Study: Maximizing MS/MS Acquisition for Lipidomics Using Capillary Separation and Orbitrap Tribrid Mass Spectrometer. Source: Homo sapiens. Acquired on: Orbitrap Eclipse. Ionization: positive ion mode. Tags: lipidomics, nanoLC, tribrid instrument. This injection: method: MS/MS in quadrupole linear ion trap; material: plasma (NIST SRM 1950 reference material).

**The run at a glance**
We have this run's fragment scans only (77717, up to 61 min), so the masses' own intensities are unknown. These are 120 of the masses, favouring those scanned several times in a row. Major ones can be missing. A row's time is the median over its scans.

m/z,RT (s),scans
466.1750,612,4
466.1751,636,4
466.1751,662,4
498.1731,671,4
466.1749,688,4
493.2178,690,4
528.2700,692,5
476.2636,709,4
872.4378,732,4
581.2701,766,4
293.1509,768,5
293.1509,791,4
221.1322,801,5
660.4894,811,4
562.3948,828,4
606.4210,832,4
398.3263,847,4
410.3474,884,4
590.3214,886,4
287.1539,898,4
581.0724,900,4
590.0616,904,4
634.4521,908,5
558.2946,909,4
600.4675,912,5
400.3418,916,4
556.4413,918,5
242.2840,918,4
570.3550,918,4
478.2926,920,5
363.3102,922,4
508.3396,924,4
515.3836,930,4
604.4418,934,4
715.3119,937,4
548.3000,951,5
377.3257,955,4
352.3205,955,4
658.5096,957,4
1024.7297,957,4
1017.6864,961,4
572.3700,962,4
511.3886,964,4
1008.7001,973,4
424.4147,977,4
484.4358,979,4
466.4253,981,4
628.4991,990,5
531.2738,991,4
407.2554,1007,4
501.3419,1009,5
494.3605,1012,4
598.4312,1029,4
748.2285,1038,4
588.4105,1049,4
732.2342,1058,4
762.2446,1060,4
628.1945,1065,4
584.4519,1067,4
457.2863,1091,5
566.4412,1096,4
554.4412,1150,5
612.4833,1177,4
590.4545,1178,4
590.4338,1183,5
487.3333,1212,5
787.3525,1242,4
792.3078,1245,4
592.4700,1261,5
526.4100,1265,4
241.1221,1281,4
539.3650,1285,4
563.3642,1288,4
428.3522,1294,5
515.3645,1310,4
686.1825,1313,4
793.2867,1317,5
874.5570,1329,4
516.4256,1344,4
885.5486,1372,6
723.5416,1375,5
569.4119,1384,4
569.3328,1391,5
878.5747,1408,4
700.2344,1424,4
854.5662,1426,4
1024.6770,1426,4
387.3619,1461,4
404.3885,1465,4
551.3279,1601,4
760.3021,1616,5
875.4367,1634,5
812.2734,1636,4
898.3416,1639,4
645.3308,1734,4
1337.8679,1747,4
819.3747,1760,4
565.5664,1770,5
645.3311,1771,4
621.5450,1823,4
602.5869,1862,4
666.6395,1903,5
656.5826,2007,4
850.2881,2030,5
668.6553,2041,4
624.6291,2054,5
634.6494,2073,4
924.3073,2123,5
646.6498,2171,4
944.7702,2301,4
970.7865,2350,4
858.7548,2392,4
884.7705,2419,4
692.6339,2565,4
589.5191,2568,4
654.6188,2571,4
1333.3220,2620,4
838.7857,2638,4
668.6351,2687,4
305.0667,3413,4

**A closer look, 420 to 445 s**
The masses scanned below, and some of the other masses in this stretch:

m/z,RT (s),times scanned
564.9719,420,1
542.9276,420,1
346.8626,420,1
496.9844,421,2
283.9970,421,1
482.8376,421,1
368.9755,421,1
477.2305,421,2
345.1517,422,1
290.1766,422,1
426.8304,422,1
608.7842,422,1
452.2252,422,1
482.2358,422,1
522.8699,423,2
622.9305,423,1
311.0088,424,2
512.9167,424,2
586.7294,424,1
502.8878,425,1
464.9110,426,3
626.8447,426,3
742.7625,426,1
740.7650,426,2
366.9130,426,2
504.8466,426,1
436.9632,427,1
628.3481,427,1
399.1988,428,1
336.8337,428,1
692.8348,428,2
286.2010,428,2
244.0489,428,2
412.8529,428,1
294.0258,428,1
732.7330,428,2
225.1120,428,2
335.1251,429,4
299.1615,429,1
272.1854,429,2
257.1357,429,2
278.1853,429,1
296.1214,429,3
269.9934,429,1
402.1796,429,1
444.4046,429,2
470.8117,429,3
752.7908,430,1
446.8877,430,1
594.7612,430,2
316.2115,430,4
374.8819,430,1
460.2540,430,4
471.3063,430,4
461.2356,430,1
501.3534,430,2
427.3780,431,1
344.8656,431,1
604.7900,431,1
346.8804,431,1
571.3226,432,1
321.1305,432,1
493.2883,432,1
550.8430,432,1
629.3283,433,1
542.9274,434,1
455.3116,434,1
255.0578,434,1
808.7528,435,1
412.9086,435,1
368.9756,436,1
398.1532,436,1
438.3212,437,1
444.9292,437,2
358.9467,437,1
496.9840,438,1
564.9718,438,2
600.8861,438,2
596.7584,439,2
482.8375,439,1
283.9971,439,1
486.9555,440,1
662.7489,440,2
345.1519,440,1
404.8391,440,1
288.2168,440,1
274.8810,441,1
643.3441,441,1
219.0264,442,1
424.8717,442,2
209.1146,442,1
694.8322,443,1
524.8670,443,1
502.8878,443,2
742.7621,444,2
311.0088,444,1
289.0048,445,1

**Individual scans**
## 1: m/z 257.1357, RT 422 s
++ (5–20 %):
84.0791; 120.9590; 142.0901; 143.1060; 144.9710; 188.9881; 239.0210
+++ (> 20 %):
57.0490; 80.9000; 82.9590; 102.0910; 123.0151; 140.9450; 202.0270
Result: No confident formula. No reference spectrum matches.

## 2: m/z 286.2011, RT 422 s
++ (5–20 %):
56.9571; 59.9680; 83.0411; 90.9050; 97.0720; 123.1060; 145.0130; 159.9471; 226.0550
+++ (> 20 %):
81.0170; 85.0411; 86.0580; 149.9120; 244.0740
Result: Tentative composition C15H28NO4+. Some main peaks are unassigned, so the spectrum may be mixed.

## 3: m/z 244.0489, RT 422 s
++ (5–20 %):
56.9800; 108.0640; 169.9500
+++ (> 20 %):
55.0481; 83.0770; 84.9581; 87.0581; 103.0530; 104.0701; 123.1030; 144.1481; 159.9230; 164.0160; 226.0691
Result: No confident formula. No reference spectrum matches.

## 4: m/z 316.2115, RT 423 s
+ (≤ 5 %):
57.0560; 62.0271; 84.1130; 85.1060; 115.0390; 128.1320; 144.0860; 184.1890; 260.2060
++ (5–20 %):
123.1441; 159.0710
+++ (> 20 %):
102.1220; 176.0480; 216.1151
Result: The ion is C16H30NO5+. This scan alone may not settle the call.

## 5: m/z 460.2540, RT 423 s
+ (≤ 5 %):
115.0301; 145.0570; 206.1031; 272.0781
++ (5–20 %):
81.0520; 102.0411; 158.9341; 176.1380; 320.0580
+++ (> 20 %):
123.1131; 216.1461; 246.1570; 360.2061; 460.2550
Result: Tentative composition C22H38NO9+. This scan alone may not settle the call. Some main peaks are unassigned, so the spectrum may be mixed.

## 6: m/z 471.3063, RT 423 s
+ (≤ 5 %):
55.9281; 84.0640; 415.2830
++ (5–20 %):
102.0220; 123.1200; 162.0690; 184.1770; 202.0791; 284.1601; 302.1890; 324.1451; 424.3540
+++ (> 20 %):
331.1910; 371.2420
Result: Tentative composition C24H43N2O7+. This scan alone may not settle the call. (p = 0.74).
Annotated peaks: 371.2420 C20H35O6+

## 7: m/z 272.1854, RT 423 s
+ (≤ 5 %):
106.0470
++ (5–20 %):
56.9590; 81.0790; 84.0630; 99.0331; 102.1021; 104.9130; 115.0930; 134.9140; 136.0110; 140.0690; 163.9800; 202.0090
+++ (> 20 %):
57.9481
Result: The ion is C14H26NO4+. This scan alone may not settle the call. Some main peaks are unassigned, so the spectrum may be mixed.

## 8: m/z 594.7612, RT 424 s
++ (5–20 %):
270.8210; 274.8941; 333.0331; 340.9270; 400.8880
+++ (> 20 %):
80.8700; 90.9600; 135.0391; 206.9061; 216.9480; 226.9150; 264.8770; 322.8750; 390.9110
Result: Likely inorganic or metal-containing ion. (p = 0.65)

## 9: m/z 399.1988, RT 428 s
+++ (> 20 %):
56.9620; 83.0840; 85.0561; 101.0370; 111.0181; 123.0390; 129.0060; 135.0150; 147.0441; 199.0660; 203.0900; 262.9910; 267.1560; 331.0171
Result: Neutral losses: C5H8O4 to 267.1560. No confident formula. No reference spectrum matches.

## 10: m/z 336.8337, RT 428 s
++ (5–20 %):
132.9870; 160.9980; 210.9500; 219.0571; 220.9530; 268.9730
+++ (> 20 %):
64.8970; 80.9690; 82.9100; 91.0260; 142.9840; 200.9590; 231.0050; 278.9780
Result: Likely inorganic or metal-containing ion. (p = 0.65)

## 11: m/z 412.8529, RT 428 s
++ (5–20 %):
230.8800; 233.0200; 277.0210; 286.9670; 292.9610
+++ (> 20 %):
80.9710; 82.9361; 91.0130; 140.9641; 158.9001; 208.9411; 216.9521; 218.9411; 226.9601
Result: Likely inorganic or metal-containing ion. (p = 0.65)

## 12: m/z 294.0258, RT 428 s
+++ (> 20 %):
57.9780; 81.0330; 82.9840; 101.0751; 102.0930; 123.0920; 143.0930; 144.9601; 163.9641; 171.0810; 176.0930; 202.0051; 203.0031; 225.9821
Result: No confident formula. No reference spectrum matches.

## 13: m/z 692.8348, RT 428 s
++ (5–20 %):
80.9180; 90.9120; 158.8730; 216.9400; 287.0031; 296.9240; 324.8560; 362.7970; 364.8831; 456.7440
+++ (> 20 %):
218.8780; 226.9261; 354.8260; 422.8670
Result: Likely inorganic or metal-containing ion. (p = 0.65)

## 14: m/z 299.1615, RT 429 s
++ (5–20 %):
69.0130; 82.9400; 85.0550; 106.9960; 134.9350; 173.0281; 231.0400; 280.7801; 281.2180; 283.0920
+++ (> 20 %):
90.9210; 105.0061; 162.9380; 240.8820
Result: No confident formula. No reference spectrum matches.

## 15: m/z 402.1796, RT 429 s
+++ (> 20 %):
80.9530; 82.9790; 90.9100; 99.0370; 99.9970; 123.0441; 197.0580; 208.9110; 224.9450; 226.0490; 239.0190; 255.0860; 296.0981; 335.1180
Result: No confident formula. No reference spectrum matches.

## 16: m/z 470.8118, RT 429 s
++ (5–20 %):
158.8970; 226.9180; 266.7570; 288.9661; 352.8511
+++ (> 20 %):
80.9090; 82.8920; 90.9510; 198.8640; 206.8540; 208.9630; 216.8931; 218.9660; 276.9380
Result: Likely inorganic or metal-containing ion. (p = 0.65)

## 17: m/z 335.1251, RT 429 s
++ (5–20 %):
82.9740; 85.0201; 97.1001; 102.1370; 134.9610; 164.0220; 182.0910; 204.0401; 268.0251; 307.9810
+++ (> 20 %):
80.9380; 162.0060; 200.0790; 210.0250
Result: Tentative composition C19H20NaO4+. Some main peaks are unassigned, so the spectrum may be mixed.

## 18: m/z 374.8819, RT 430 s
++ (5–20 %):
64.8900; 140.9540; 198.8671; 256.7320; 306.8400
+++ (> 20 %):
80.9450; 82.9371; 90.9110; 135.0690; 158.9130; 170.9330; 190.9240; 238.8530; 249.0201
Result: Likely inorganic or metal-containing ion. (p = 0.65)

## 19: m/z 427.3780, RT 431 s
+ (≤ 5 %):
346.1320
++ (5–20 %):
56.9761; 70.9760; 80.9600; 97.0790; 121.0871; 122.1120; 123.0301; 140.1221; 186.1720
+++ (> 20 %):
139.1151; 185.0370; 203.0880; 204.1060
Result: Tentative composition C26H51O4+. Some main peaks are unassigned, so the spectrum may be mixed.

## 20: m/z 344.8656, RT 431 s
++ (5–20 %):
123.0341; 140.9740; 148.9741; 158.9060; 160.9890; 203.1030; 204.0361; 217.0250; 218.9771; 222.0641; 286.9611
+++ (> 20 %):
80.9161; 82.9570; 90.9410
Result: Likely inorganic or metal-containing ion. (p = 0.65)

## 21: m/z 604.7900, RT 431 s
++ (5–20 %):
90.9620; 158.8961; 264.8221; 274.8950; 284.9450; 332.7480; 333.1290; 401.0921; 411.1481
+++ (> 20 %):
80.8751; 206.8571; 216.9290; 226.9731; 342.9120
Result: Likely inorganic or metal-containing ion. (p = 0.65)

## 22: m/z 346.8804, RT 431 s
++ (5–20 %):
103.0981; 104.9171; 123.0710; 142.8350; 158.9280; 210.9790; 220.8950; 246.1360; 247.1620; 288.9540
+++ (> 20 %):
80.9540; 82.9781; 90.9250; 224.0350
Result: Likely inorganic or metal-containing ion. (p = 0.65)

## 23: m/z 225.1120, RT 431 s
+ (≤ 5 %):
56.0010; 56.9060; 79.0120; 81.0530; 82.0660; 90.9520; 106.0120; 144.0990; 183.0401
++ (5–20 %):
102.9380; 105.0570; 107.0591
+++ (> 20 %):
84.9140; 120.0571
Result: The ion is C12H17O4+. This scan alone may not settle the call. Some main peaks are unassigned, so the spectrum may be mixed.

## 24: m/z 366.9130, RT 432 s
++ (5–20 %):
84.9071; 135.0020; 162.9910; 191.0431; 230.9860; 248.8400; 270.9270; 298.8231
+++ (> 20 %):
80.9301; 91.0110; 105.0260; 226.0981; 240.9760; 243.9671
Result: Likely inorganic or metal-containing ion. (p = 0.65)

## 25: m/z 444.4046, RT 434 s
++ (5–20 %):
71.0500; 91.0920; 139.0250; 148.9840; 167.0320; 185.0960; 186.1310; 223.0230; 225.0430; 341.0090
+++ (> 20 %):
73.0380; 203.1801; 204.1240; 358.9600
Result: Tentative composition C26H54NO4+. Some main peaks are unassigned, so the spectrum may be mixed.

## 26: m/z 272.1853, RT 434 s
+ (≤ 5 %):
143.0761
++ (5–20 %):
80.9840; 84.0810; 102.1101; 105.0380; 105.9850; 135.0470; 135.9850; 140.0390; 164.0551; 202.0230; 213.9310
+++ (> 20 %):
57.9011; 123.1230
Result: The ion is C14H26NO4+. This scan alone may not settle the call. Some main peaks are unassigned, so the spectrum may be mixed.

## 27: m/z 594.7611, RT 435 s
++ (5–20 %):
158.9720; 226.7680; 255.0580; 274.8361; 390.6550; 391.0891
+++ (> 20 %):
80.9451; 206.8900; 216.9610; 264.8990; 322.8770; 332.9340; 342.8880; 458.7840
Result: Likely inorganic or metal-containing ion. (p = 0.65)

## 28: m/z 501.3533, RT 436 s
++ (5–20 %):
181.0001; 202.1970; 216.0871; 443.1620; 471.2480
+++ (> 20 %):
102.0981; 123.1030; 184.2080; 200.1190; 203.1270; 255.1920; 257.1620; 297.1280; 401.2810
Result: No confident formula. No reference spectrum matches.

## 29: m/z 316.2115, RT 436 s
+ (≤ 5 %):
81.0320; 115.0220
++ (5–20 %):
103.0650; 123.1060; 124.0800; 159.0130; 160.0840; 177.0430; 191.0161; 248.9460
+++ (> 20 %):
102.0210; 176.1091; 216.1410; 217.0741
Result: The ion is C16H30NO5+. This scan alone may not settle the call. Some main peaks are unassigned, so the spectrum may be mixed.

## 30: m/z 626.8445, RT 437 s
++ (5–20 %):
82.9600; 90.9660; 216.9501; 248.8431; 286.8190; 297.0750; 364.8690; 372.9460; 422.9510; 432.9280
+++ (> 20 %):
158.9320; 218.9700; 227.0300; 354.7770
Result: Likely inorganic or metal-containing ion. (p = 0.65)

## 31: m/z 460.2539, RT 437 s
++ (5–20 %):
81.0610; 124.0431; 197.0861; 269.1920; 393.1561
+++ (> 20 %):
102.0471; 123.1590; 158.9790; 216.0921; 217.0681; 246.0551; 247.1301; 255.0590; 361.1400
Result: Tentative composition C22H38NO9+. This scan alone may not settle the call.

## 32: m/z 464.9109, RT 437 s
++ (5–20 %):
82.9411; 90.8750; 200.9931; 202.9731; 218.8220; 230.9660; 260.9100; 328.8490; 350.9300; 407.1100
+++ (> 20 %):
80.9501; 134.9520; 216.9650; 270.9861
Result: Likely inorganic or metal-containing ion. (p = 0.65)

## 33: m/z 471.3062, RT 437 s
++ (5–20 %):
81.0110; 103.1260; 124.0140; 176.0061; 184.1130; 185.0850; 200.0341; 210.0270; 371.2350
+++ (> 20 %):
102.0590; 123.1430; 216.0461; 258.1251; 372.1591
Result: Tentative composition C24H43N2O7+. This scan alone may not settle the call.

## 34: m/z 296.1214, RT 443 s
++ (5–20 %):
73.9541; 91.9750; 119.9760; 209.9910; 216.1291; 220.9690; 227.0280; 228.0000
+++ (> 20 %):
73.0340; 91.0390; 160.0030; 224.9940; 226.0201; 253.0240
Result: The ion is C17H18N3S+. This scan alone may not settle the call. Some main peaks are unassigned, so the spectrum may be mixed.

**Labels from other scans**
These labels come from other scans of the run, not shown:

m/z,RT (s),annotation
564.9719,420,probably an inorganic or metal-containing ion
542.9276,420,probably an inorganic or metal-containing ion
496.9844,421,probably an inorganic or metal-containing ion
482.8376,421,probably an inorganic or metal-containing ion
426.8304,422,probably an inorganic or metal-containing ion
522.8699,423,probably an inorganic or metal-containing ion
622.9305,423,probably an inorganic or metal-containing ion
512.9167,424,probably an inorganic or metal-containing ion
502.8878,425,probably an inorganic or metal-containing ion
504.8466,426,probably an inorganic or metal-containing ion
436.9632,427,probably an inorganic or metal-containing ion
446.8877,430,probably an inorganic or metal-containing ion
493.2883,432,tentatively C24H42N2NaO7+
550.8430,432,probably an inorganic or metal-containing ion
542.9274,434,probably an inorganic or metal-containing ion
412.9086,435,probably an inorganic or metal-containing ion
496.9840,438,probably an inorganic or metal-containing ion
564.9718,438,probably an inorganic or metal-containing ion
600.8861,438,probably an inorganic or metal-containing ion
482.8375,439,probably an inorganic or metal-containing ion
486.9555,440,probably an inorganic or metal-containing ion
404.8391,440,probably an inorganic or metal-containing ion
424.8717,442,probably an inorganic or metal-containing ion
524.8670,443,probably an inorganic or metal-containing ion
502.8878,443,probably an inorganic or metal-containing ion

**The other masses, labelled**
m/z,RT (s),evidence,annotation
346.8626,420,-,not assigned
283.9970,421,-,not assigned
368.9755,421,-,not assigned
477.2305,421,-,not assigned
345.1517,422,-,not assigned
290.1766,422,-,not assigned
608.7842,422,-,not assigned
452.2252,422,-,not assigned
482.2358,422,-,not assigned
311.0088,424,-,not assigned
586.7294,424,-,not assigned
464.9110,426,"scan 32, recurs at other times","probably an inorganic or metal-containing ion (perhaps background, or a peak's tail)"
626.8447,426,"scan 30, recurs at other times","probably an inorganic or metal-containing ion (perhaps background, or a peak's tail)"
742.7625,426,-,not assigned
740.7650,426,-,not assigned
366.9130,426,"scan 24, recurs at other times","probably an inorganic or metal-containing ion (perhaps background, or a peak's tail)"
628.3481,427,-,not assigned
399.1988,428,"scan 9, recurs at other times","not assigned (perhaps background, or a peak's tail)"
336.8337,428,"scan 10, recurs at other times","probably an inorganic or metal-containing ion (perhaps background, or a peak's tail)"
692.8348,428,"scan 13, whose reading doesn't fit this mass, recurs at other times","not assigned (perhaps background, or a peak's tail)"
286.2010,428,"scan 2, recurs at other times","tentatively C15H28NO4+ (the spectrum may be mixed) (perhaps background, or a peak's tail)"
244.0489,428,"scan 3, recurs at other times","not assigned (perhaps background, or a peak's tail)"
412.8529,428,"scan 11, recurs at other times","probably an inorganic or metal-containing ion (perhaps background, or a peak's tail)"
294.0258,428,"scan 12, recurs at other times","not assigned (perhaps background, or a peak's tail)"
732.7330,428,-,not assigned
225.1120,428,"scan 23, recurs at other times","probably C12H17O4+ (the spectrum may be mixed) (perhaps background, or a peak's tail)"
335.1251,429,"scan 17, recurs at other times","tentatively C19H20NaO4+ (the spectrum may be mixed) (perhaps background, or a peak's tail)"
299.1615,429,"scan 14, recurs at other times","not assigned (perhaps background, or a peak's tail)"
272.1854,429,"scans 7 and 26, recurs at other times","probably C14H26NO4+ (the spectrum may be mixed) (perhaps background, or a peak's tail)"
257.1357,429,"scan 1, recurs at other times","not assigned (perhaps background, or a peak's tail)"
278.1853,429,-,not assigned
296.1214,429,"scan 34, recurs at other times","probably C17H18N3S+ (the spectrum may be mixed) (perhaps background, or a peak's tail)"
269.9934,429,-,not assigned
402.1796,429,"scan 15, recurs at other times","not assigned (perhaps background, or a peak's tail)"
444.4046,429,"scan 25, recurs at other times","tentatively C26H54NO4+ (the spectrum may be mixed) (perhaps background, or a peak's tail)"
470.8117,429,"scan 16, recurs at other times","probably an inorganic or metal-containing ion (perhaps background, or a peak's tail)"
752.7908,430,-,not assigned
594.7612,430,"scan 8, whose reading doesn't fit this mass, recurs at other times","not assigned (perhaps background, or a peak's tail)"
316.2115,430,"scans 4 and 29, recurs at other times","probably C16H30NO5+ (perhaps background, or a peak's tail)"
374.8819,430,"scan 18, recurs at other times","probably an inorganic or metal-containing ion (perhaps background, or a peak's tail)"
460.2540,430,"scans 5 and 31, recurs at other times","tentatively C22H38NO9+ (the spectrum may be mixed) (perhaps background, or a peak's tail)"
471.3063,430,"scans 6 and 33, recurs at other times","tentatively C24H43N2O7+ (perhaps background, or a peak's tail)"
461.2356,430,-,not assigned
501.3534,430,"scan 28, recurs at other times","not assigned (perhaps background, or a peak's tail)"
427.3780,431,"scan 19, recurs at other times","tentatively C26H51O4+ (the spectrum may be mixed) (perhaps background, or a peak's tail)"
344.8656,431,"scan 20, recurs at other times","probably an inorganic or metal-containing ion (perhaps background, or a peak's tail)"
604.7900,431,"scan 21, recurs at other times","probably an inorganic or metal-containing ion (perhaps background, or a peak's tail)"
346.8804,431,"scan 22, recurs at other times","probably an inorganic or metal-containing ion (perhaps background, or a peak's tail)"
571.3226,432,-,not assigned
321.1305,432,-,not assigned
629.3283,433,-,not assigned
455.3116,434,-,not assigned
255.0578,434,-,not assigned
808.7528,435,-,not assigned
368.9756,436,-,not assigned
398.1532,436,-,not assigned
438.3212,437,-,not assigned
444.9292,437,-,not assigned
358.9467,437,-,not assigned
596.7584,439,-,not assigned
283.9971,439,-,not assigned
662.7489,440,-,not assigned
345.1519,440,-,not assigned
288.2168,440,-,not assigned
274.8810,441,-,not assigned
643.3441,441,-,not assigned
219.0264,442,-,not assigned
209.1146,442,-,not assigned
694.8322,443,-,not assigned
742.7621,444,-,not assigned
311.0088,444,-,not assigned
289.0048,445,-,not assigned